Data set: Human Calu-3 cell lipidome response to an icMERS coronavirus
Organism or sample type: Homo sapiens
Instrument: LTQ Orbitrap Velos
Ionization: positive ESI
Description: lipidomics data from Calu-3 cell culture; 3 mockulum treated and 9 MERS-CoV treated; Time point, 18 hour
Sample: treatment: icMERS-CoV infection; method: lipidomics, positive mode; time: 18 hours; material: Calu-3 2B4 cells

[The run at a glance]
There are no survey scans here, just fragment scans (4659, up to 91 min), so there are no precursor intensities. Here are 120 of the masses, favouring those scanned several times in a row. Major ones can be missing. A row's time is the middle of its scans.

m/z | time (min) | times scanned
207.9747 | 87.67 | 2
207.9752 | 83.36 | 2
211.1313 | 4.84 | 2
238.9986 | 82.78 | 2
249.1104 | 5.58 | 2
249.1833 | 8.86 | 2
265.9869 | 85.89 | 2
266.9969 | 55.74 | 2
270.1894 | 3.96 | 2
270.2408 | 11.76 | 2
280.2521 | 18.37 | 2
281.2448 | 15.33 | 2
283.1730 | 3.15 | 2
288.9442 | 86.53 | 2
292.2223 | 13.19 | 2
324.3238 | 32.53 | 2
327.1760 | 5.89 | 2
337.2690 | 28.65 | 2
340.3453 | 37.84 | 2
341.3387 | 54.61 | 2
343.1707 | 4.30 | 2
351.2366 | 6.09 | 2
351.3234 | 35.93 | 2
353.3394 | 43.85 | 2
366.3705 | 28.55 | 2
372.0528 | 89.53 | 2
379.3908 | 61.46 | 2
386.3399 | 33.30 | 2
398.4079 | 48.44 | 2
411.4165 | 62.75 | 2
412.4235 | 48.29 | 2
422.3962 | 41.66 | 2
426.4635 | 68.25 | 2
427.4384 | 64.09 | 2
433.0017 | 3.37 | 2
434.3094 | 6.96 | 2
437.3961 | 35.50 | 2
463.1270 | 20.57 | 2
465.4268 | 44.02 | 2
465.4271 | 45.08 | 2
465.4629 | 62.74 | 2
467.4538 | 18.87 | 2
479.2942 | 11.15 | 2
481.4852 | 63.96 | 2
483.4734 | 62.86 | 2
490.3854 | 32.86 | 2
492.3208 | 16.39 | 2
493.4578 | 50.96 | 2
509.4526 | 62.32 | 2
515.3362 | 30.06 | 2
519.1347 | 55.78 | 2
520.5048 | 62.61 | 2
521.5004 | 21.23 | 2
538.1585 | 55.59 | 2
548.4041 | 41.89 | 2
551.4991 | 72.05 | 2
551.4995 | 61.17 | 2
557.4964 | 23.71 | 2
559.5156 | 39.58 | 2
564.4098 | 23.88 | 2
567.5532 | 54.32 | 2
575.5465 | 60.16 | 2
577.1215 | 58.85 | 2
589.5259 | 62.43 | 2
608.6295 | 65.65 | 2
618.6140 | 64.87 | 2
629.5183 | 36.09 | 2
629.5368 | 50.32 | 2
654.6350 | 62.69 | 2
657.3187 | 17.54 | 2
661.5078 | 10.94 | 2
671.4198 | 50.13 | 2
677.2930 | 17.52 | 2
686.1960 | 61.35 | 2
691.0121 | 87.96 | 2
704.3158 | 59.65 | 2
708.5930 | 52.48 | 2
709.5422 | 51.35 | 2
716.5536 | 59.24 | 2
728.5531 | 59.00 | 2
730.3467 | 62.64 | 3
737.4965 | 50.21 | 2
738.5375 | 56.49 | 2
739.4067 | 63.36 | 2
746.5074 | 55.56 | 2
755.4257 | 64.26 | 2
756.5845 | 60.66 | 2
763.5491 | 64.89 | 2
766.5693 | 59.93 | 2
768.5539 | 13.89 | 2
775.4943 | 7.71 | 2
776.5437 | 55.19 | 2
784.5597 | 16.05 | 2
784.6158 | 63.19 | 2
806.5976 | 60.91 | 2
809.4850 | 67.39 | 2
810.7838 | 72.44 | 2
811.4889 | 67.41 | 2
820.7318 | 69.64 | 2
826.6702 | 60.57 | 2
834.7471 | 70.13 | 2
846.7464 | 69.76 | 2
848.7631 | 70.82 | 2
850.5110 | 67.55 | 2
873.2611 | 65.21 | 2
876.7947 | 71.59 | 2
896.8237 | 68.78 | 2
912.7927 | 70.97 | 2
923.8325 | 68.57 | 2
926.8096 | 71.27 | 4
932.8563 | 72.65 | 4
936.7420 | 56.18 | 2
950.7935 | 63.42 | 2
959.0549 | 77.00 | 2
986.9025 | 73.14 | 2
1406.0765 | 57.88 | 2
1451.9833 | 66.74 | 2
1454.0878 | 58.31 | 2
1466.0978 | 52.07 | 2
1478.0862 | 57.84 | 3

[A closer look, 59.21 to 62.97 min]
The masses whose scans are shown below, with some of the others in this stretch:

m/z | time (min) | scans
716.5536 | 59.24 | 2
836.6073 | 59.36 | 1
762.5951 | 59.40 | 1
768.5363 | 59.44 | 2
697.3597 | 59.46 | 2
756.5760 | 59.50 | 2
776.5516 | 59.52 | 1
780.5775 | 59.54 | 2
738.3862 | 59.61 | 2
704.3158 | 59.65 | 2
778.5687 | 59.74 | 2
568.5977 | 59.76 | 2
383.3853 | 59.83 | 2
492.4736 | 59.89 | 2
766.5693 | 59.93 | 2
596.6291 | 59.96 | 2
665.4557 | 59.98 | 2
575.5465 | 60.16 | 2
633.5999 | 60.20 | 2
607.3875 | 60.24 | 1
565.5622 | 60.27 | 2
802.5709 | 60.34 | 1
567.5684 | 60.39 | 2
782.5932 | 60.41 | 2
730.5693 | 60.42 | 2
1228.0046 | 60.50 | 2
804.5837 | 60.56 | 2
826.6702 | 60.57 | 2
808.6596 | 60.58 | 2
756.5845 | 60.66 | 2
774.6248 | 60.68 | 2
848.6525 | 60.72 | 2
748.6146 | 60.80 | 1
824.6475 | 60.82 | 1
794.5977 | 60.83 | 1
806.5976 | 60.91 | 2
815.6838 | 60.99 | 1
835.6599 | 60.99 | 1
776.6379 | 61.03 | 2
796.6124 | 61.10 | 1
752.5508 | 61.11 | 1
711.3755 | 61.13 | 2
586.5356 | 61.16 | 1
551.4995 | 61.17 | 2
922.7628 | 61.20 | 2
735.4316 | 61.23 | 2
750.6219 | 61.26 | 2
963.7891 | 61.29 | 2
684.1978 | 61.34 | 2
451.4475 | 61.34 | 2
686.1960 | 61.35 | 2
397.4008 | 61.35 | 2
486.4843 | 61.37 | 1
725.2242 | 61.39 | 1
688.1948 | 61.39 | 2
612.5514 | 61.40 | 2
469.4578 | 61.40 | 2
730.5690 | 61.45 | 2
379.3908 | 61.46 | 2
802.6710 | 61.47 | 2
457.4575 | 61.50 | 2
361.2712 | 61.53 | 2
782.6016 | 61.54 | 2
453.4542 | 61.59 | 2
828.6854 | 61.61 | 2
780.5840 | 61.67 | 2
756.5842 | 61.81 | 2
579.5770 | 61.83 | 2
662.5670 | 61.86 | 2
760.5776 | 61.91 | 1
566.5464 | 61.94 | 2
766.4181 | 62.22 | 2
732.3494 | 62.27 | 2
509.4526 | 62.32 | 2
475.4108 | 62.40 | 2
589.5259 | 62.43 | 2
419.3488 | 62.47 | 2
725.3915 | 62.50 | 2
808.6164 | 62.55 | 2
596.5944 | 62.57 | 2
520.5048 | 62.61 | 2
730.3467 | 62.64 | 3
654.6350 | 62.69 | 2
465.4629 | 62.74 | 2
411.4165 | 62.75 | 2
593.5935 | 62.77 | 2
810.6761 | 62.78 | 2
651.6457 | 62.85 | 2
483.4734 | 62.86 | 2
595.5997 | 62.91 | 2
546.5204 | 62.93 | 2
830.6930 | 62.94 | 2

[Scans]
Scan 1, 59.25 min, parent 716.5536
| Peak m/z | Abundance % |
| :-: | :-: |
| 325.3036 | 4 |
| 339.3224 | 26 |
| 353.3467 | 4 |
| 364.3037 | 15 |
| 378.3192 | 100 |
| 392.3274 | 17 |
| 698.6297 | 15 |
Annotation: Composition C40H79NO7P+; not identified further. This scan alone may not settle the call.

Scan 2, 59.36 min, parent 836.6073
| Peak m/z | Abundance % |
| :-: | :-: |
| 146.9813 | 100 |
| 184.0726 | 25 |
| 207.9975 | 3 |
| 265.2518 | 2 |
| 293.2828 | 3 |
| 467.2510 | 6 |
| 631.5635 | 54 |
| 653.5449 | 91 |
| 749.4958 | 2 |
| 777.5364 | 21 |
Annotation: Ion C46H88NNaO8P+, likely [M+Na]+ of C46H88NO8P; structure open. This scan alone may not settle the call.
Fragment ions: m/z 777.5364 C43H79NaO8P+ loss of C3H9N | m/z 467.2510 C23H41NaO6P+ | m/z 146.9813 C2H5NaO4P+

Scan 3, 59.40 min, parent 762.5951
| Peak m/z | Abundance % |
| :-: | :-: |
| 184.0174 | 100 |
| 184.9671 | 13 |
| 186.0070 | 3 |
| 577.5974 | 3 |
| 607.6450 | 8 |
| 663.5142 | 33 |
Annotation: Best ion formula, uncertain: C42H85NO8P+.

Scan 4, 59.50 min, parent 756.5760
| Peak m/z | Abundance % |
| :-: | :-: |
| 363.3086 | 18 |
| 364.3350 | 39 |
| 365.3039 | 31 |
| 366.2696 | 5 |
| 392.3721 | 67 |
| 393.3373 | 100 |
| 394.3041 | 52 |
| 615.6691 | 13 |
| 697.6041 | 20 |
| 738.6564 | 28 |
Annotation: Composition C43H81NO7P+; not identified further. What was isolated is the M+2 isotope of that ion.

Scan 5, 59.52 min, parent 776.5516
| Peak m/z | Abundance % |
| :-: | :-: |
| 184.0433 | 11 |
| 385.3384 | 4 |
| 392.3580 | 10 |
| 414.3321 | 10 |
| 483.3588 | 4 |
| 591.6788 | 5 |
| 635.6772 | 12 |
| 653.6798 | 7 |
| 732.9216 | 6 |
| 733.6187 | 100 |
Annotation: Best ion formula, uncertain: C45H79NO7P+. This scan alone may not settle the call. Some main peaks are unassigned, so the spectrum may be mixed.

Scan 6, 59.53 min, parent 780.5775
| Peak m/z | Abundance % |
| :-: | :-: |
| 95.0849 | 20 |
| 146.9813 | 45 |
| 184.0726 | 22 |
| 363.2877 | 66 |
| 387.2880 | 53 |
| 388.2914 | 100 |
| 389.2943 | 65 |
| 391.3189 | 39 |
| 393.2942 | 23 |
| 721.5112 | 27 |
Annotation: By mass alone: 95.0849 C7H11+.

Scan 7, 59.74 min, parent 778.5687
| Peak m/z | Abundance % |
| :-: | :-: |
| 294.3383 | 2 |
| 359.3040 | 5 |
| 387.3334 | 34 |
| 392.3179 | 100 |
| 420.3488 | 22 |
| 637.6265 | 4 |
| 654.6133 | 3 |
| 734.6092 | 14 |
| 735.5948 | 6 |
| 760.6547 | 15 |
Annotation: Best ion formula, uncertain: C45H81NO7P+.

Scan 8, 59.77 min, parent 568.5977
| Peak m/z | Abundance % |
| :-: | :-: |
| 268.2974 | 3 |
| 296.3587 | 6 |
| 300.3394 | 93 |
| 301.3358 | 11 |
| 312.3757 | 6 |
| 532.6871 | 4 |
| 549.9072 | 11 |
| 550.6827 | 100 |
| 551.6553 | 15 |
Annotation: Composition C37H78NO2+; not identified further. This scan alone may not settle the call.

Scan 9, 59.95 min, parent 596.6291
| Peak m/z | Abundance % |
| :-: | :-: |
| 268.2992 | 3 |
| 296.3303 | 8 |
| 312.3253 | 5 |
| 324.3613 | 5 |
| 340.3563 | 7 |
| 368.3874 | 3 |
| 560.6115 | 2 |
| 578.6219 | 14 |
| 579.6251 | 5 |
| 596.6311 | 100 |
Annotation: Ion C39H82NO2+, likely [M+H]+ of C39H81NO2; structure open.
Fragment ions: m/z 596.6311 C39H82NO2+ precursor | m/z 578.6219 C39H80NO+ loss of H2O | m/z 560.6115 C39H78N+ loss of 2 H2O | m/z 368.3874 C24H50NO+ | m/z 340.3563 C22H46NO+ | m/z 324.3613 C22H46N+ | m/z 312.3253 C20H42NO+ | m/z 296.3303 C20H42N+ | m/z 268.2992 C18H38N+

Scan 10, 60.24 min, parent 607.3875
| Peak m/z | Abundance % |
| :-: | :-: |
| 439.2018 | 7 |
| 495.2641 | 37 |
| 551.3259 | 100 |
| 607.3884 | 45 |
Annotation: Best ion formula, uncertain: C38H56O4P+. Class: Organic phosphoric acids and derivatives.
Chance of each structure for C38H55O4P [M+H]+: (2-tert-butylphenyl) bis(2,4-ditert-butylphenyl) phosphate, CC(C)(C)c1ccc(OP(=O)(Oc2ccccc2C(C)(C)C)Oc2ccc(C(C)(C)C)cc2C(C)(C)C)c(C(C)(C)C)c1 (8%) | CC(C)(C)c1ccc(OP(=O)(Oc2ccc(C(C)(C)C)cc2C(C)(C)C)Oc2ccc(C(C)(C)C)cc2C(C)(C)C)cc1 (in silico) (6%) | CC(C)(C)CC(C)(C)c1ccc(OP(=O)(Oc2ccc(C(C)(C)C)cc2)Oc2ccc(C(C)(C)CC(C)(C)C)cc2)cc1 (in silico) (3%) | other (83%)
Fragment ions: m/z 607.3884 C38H56O4P+ precursor | m/z 551.3259 C34H48O4P+ loss of C4H8 | m/z 495.2641 C30H40O4P+ | m/z 439.2018 C26H32O4P+

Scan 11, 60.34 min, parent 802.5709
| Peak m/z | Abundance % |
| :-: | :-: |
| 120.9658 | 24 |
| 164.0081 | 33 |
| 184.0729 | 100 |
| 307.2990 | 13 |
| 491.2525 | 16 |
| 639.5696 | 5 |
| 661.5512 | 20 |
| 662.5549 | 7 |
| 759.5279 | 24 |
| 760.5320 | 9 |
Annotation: Precursor ion composition C47H81NO7P+; no structure assigned.
Fragment ions: m/z 759.5279 C45H76O7P+ loss of C2H5N | m/z 639.5696 C43H75O3+ | m/z 491.2525 C27H40O6P+ | m/z 307.2990 C21H39O+ | m/z 184.0729 C5H15NO4P+

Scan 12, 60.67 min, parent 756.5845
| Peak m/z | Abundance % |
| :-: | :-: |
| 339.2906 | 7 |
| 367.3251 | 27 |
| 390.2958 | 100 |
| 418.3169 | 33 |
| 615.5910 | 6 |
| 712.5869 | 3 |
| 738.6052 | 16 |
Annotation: Best ion formula, uncertain: C43H83NO7P+.

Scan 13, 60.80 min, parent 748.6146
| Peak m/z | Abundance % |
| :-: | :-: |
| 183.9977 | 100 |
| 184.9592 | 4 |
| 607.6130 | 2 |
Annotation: Best ion formula, uncertain: C42H87NO7P+. This ion alone may not settle the call. Some main peaks are unassigned, so the spectrum may be mixed.

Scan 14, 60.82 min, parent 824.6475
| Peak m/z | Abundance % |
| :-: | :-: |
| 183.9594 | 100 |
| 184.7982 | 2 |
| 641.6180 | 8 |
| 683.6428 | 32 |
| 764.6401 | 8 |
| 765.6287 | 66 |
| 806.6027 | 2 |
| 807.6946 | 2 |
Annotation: Best ion formula, uncertain: C48H91NO7P+. This scan alone may not settle the call.

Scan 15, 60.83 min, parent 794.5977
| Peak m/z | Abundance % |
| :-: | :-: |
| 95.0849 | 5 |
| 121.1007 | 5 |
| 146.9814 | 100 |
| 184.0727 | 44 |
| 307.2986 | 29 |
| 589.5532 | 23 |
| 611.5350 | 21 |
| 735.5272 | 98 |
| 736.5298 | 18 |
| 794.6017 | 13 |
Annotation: A weak lead: PC O-36:2, C44H86NO7P, [M+Na]+.
Fragment ions: m/z 794.6017 C44H86NNaO7P+ precursor | m/z 735.5272 C41H77NaO7P+ loss of C3H9N | m/z 307.2986 C21H39O+ | m/z 146.9814 C2H5NaO4P+ | m/z 121.1007 C9H13+ | m/z 95.0849 C7H11+

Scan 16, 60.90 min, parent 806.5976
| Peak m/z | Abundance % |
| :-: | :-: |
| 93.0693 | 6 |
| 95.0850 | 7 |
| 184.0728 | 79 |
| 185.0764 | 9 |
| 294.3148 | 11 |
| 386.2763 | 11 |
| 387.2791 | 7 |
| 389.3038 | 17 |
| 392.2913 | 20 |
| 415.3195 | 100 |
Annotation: Best ion formula, uncertain: C47H85NO7P+.
Fragment ions: m/z 415.3195 C27H43O3+ | m/z 392.2913 C20H43NO4P+ | m/z 389.3038 C25H41O3+ | m/z 294.3148 C20H40N+ | m/z 184.0728 C5H15NO4P+ | m/z 95.0850 C7H11+ | m/z 93.0693 C7H9+

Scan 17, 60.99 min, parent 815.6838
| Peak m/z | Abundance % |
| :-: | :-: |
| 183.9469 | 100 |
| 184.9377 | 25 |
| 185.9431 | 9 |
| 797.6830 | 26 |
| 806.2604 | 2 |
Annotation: Best ion formula, uncertain: C47H94N2O6P+. What was isolated is the M+2 isotope of that ion.

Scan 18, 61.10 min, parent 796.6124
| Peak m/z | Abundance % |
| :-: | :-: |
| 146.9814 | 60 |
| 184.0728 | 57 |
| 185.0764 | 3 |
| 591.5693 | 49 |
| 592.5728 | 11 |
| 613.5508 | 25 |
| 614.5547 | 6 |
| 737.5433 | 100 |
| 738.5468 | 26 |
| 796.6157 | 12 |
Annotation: Best ion formula, uncertain: C44H88NNaO7P+. Class: Glycerophospholipids.
Fragment ions: m/z 796.6157 C44H88NNaO7P+ precursor | m/z 737.5433 C41H79NaO7P+ loss of C3H9N | m/z 146.9814 C2H5NaO4P+

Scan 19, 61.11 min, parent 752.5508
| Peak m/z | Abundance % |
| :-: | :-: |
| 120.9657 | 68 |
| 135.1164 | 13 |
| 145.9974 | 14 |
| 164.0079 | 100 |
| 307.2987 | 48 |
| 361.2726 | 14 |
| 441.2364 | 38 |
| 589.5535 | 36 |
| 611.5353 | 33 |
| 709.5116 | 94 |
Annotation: Best ion formula, uncertain: C41H80NNaO7P+. This ion alone may not settle the call.
Fragment ions: m/z 709.5116 C39H75NaO7P+ loss of C2H5N | m/z 611.5353 C39H72NaO3+ | m/z 441.2364 C21H39NaO6P+ | m/z 361.2726 C23H37O3+ | m/z 307.2987 C21H39O+ | m/z 164.0079 C2H8NNaO4P+ | m/z 145.9974 C2H6NNaO3P+ | m/z 135.1164 C10H15+

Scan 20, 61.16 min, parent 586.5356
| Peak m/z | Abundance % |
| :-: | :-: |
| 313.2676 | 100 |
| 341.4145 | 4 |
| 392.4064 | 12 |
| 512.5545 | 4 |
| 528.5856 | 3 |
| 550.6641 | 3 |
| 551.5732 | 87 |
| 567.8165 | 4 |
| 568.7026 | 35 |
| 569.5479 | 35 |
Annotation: Best ion formula, uncertain: C35H72NO5+. Some main peaks are unassigned, so the spectrum may be mixed.

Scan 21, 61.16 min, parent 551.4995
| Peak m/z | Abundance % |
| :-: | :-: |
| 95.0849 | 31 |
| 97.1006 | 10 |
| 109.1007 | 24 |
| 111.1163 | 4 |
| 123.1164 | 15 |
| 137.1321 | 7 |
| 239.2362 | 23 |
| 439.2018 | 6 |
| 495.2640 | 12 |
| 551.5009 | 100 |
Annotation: Composition C35H67O4+; not identified further.
Fragment ions: m/z 551.5009 C35H67O4+ precursor | m/z 239.2362 C16H31O+ | m/z 137.1321 C10H17+ | m/z 123.1164 C9H15+ | m/z 111.1163 C8H15+ | m/z 109.1007 C8H13+ | m/z 97.1006 C7H13+ | m/z 95.0849 C7H11+

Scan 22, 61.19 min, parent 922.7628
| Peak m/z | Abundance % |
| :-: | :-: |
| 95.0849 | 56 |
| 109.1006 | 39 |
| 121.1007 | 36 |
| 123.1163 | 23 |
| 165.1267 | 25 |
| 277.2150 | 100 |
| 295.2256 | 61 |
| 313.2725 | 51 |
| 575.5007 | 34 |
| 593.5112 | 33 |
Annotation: Best ion formula, uncertain: C55H104NO9+.
Fragment ions: m/z 593.5112 C37H69O5+ | m/z 575.5007 C37H67O4+ | m/z 313.2725 C19H37O3+ | m/z 295.2256 C18H31O3+ | m/z 277.2150 C18H29O2+ | m/z 165.1267 C11H17O+ | m/z 123.1163 C9H15+ | m/z 121.1007 C9H13+ | m/z 109.1006 C8H13+ | m/z 95.0849 C7H11+

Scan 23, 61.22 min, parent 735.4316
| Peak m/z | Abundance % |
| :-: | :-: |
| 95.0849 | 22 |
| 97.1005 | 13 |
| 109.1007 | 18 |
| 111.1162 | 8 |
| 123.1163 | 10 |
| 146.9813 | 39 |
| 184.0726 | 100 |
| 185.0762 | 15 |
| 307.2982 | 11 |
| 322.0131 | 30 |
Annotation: By mass alone: 123.1163 C9H15+, 111.1162 C8H15+, 109.1007 C8H13+, 97.1005 C7H13+, 95.0849 C7H11+.

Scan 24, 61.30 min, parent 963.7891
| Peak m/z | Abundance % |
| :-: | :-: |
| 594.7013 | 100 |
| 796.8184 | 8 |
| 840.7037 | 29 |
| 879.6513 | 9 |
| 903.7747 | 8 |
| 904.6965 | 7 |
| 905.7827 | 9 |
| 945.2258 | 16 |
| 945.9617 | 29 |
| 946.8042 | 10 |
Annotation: Best ion formula, uncertain: C57H107N2O9+. This ion alone may not settle the call.

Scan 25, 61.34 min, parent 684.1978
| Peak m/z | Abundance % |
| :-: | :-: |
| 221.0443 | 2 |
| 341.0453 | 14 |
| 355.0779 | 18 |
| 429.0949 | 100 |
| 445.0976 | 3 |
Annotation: Reads as siloxane background ion.

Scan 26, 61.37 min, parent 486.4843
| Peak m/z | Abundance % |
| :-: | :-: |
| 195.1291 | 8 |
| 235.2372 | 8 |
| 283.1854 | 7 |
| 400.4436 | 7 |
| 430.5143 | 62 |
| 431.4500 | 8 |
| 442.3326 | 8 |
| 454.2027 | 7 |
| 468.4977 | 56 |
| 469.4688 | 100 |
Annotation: Best ion formula, uncertain: C30H64NO3+.

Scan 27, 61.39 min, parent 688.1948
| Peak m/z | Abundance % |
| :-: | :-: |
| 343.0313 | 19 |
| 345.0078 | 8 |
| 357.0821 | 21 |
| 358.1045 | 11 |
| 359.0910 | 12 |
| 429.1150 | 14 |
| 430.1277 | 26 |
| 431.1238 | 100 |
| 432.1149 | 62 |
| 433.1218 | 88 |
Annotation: Tentative formulas, best first: C34H35NNaO13+, score 0.17.

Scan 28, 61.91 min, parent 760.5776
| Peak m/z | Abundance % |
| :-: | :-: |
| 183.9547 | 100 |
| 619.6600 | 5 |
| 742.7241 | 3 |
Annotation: Best ion formula, uncertain: C42H83NO8P+.

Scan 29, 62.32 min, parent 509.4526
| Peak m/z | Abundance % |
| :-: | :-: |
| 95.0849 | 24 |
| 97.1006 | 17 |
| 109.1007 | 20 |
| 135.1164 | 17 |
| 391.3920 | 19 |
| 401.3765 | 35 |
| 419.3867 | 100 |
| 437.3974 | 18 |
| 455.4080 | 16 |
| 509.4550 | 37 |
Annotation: Composition C32H61O4+; not identified further.
Fragment ions: m/z 509.4550 C32H61O4+ precursor | m/z 455.4080 C28H55O4+ loss of C4H6 | m/z 437.3974 C28H53O3+ loss of C4H8O | m/z 419.3867 C28H51O2+ loss of C4H10O2 | m/z 391.3920 C27H51O+ | m/z 135.1164 C10H15+ | m/z 109.1007 C8H13+ | m/z 97.1006 C7H13+ | m/z 95.0849 C7H11+

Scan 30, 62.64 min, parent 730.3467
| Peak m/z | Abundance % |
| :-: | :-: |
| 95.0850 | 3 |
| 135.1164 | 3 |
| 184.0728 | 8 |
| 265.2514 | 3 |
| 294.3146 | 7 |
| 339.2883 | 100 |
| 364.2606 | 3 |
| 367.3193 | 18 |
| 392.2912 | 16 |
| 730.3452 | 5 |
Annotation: Tentative formulas, best first: C31H56NO18+, score 0.11; C49H48NO5+, score 0.09.

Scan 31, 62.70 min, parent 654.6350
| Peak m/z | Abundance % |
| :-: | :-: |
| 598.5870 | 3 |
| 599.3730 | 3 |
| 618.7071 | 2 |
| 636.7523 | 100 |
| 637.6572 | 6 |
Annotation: Reads as inorganic or metal-containing ion.

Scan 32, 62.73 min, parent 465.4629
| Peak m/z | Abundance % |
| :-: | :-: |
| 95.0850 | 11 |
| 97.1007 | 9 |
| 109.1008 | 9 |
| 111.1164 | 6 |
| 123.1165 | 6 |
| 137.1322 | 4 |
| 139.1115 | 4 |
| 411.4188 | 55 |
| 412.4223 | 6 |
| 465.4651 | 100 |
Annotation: Best ion formula, uncertain: C31H61O2+. This ion alone may not settle the call.
Fragment ions: m/z 465.4651 C31H61O2+ precursor | m/z 411.4188 C27H55O2+ loss of C4H6 | m/z 139.1115 C9H15O+ | m/z 137.1322 C10H17+ | m/z 123.1165 C9H15+ | m/z 111.1164 C8H15+ | m/z 109.1008 C8H13+ | m/z 97.1007 C7H13+ | m/z 95.0850 C7H11+

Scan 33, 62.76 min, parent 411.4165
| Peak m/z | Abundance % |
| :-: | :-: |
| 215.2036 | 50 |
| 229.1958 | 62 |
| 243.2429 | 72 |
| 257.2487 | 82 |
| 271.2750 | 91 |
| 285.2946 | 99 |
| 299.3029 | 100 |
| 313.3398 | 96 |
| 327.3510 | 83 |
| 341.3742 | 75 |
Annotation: Best ion formula, uncertain: C27H55O2+. This scan alone may not settle the call. Some main peaks are unassigned, so the spectrum may be mixed.

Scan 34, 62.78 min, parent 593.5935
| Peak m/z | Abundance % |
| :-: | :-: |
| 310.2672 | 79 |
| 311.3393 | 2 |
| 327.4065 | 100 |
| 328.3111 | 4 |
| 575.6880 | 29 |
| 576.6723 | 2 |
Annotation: Best ion formula, uncertain: C38H77N2O2+. This scan alone may not settle the call.

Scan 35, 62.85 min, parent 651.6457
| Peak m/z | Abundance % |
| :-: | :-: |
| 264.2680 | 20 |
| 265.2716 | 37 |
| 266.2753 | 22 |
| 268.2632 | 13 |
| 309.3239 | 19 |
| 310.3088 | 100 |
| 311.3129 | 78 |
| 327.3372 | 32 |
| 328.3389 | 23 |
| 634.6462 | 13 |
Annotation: Reads as inorganic or metal-containing ion. This scan alone may not settle the call.

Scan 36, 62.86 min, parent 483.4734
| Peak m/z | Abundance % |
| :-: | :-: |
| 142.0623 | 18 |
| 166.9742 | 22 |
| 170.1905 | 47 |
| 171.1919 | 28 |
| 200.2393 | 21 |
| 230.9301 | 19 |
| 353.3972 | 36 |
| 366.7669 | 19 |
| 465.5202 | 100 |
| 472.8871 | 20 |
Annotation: Composition C31H63O3+; not identified further. This scan alone may not settle the call.

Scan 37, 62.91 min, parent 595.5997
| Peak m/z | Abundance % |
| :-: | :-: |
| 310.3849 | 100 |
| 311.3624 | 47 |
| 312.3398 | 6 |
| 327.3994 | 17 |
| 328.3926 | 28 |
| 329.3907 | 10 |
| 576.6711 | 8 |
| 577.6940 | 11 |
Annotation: Best ion formula, uncertain: C38H77N2O2+. What was isolated is the M+2 isotope of that ion.

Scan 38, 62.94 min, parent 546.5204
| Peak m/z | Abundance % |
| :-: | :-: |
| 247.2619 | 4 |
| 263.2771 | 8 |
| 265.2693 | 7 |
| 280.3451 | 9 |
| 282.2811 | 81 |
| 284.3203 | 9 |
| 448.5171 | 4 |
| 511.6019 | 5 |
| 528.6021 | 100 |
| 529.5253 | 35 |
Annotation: Best ion formula, uncertain: C36H68NO2+.

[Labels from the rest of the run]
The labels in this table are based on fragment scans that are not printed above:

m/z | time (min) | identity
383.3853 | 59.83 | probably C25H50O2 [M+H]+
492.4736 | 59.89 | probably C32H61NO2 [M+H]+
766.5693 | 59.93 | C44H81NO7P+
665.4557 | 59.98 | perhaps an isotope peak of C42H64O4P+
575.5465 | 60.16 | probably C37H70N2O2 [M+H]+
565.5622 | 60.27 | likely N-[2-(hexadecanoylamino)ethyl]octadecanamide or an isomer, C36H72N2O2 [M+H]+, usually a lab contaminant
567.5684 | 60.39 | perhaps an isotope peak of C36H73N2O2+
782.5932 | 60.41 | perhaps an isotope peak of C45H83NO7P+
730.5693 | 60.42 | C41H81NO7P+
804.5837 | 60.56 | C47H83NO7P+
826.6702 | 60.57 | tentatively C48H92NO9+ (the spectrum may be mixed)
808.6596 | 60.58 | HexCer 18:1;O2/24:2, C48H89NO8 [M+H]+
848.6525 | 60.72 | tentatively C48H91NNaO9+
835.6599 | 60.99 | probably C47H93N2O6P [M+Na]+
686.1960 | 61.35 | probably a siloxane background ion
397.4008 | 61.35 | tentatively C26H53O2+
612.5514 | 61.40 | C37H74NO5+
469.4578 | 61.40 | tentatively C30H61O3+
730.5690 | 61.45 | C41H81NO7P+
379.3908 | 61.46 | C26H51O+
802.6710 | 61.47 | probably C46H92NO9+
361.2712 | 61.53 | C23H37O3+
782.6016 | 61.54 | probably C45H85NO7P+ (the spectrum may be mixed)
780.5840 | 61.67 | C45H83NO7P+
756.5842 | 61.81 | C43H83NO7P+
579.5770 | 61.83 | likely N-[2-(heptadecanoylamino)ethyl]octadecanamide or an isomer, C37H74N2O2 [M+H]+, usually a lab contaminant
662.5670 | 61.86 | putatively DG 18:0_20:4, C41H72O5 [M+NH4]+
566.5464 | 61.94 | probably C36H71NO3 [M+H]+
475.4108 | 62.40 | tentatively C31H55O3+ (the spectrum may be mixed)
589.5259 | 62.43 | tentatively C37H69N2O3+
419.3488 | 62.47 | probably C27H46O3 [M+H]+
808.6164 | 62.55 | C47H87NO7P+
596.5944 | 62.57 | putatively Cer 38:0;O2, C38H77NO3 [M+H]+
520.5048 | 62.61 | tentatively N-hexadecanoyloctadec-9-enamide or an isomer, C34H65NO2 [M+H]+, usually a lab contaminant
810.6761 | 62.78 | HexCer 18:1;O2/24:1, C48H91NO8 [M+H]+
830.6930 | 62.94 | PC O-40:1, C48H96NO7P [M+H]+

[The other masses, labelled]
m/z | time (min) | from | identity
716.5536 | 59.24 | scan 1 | probably C40H79NO7P+
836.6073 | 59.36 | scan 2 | probably C46H88NO8P [M+Na]+
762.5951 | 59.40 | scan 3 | tentatively C42H85NO8P+
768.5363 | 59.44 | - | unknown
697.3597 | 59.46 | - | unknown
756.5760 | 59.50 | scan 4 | perhaps an isotope peak of C43H81NO7P+
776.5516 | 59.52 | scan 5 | tentatively C45H79NO7P+ (the spectrum may be mixed)
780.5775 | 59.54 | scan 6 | unknown
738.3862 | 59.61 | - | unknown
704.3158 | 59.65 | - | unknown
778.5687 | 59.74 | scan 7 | tentatively C45H81NO7P+
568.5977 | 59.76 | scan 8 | probably C37H78NO2+
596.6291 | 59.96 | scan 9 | probably C39H81NO2 [M+H]+
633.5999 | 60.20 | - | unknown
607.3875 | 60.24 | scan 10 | tentatively C38H56O4P+
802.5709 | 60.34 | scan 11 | C47H81NO7P+
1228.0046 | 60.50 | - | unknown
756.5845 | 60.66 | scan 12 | tentatively C43H83NO7P+
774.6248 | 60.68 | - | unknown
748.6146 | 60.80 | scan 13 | tentatively C42H87NO7P+ (the spectrum may be mixed)
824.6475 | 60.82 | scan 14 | tentatively C48H91NO7P+
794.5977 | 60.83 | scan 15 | tentatively PC O-36:2, C44H86NO7P [M+Na]+
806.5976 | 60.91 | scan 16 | tentatively C47H85NO7P+
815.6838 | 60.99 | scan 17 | perhaps an isotope peak of C47H94N2O6P+
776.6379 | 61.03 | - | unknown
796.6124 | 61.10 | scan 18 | tentatively C44H88NNaO7P+
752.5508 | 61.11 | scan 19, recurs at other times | tentatively C41H80NNaO7P+ (perhaps background, or a peak's tail)
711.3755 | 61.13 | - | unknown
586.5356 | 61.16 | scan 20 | tentatively C35H72NO5+ (the spectrum may be mixed)
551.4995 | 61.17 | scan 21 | C35H67O4+
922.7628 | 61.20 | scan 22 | tentatively C55H104NO9+
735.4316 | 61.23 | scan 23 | unknown
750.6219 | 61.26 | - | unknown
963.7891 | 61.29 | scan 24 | tentatively C57H107N2O9+
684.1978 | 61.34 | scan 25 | probably a siloxane background ion
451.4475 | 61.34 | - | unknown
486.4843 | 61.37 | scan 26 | tentatively C30H64NO3+
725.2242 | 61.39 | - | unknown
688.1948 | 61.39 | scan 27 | unknown
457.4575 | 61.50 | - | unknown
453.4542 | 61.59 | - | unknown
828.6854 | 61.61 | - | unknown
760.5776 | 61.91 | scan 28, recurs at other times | tentatively C42H83NO8P+ (perhaps background, or a peak's tail)
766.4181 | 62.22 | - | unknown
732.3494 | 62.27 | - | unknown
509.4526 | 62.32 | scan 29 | C32H61O4+
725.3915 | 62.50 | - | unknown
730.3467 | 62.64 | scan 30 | unknown
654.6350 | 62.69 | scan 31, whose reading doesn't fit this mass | unknown
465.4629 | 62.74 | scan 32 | tentatively C31H61O2+
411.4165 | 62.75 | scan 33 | tentatively C27H55O2+ (the spectrum may be mixed)
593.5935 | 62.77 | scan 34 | tentatively C38H77N2O2+
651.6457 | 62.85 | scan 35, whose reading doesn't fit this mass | unknown
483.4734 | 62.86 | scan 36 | probably C31H63O3+
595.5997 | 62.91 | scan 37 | perhaps an isotope peak of C38H77N2O2+
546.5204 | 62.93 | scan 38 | tentatively C36H68NO2+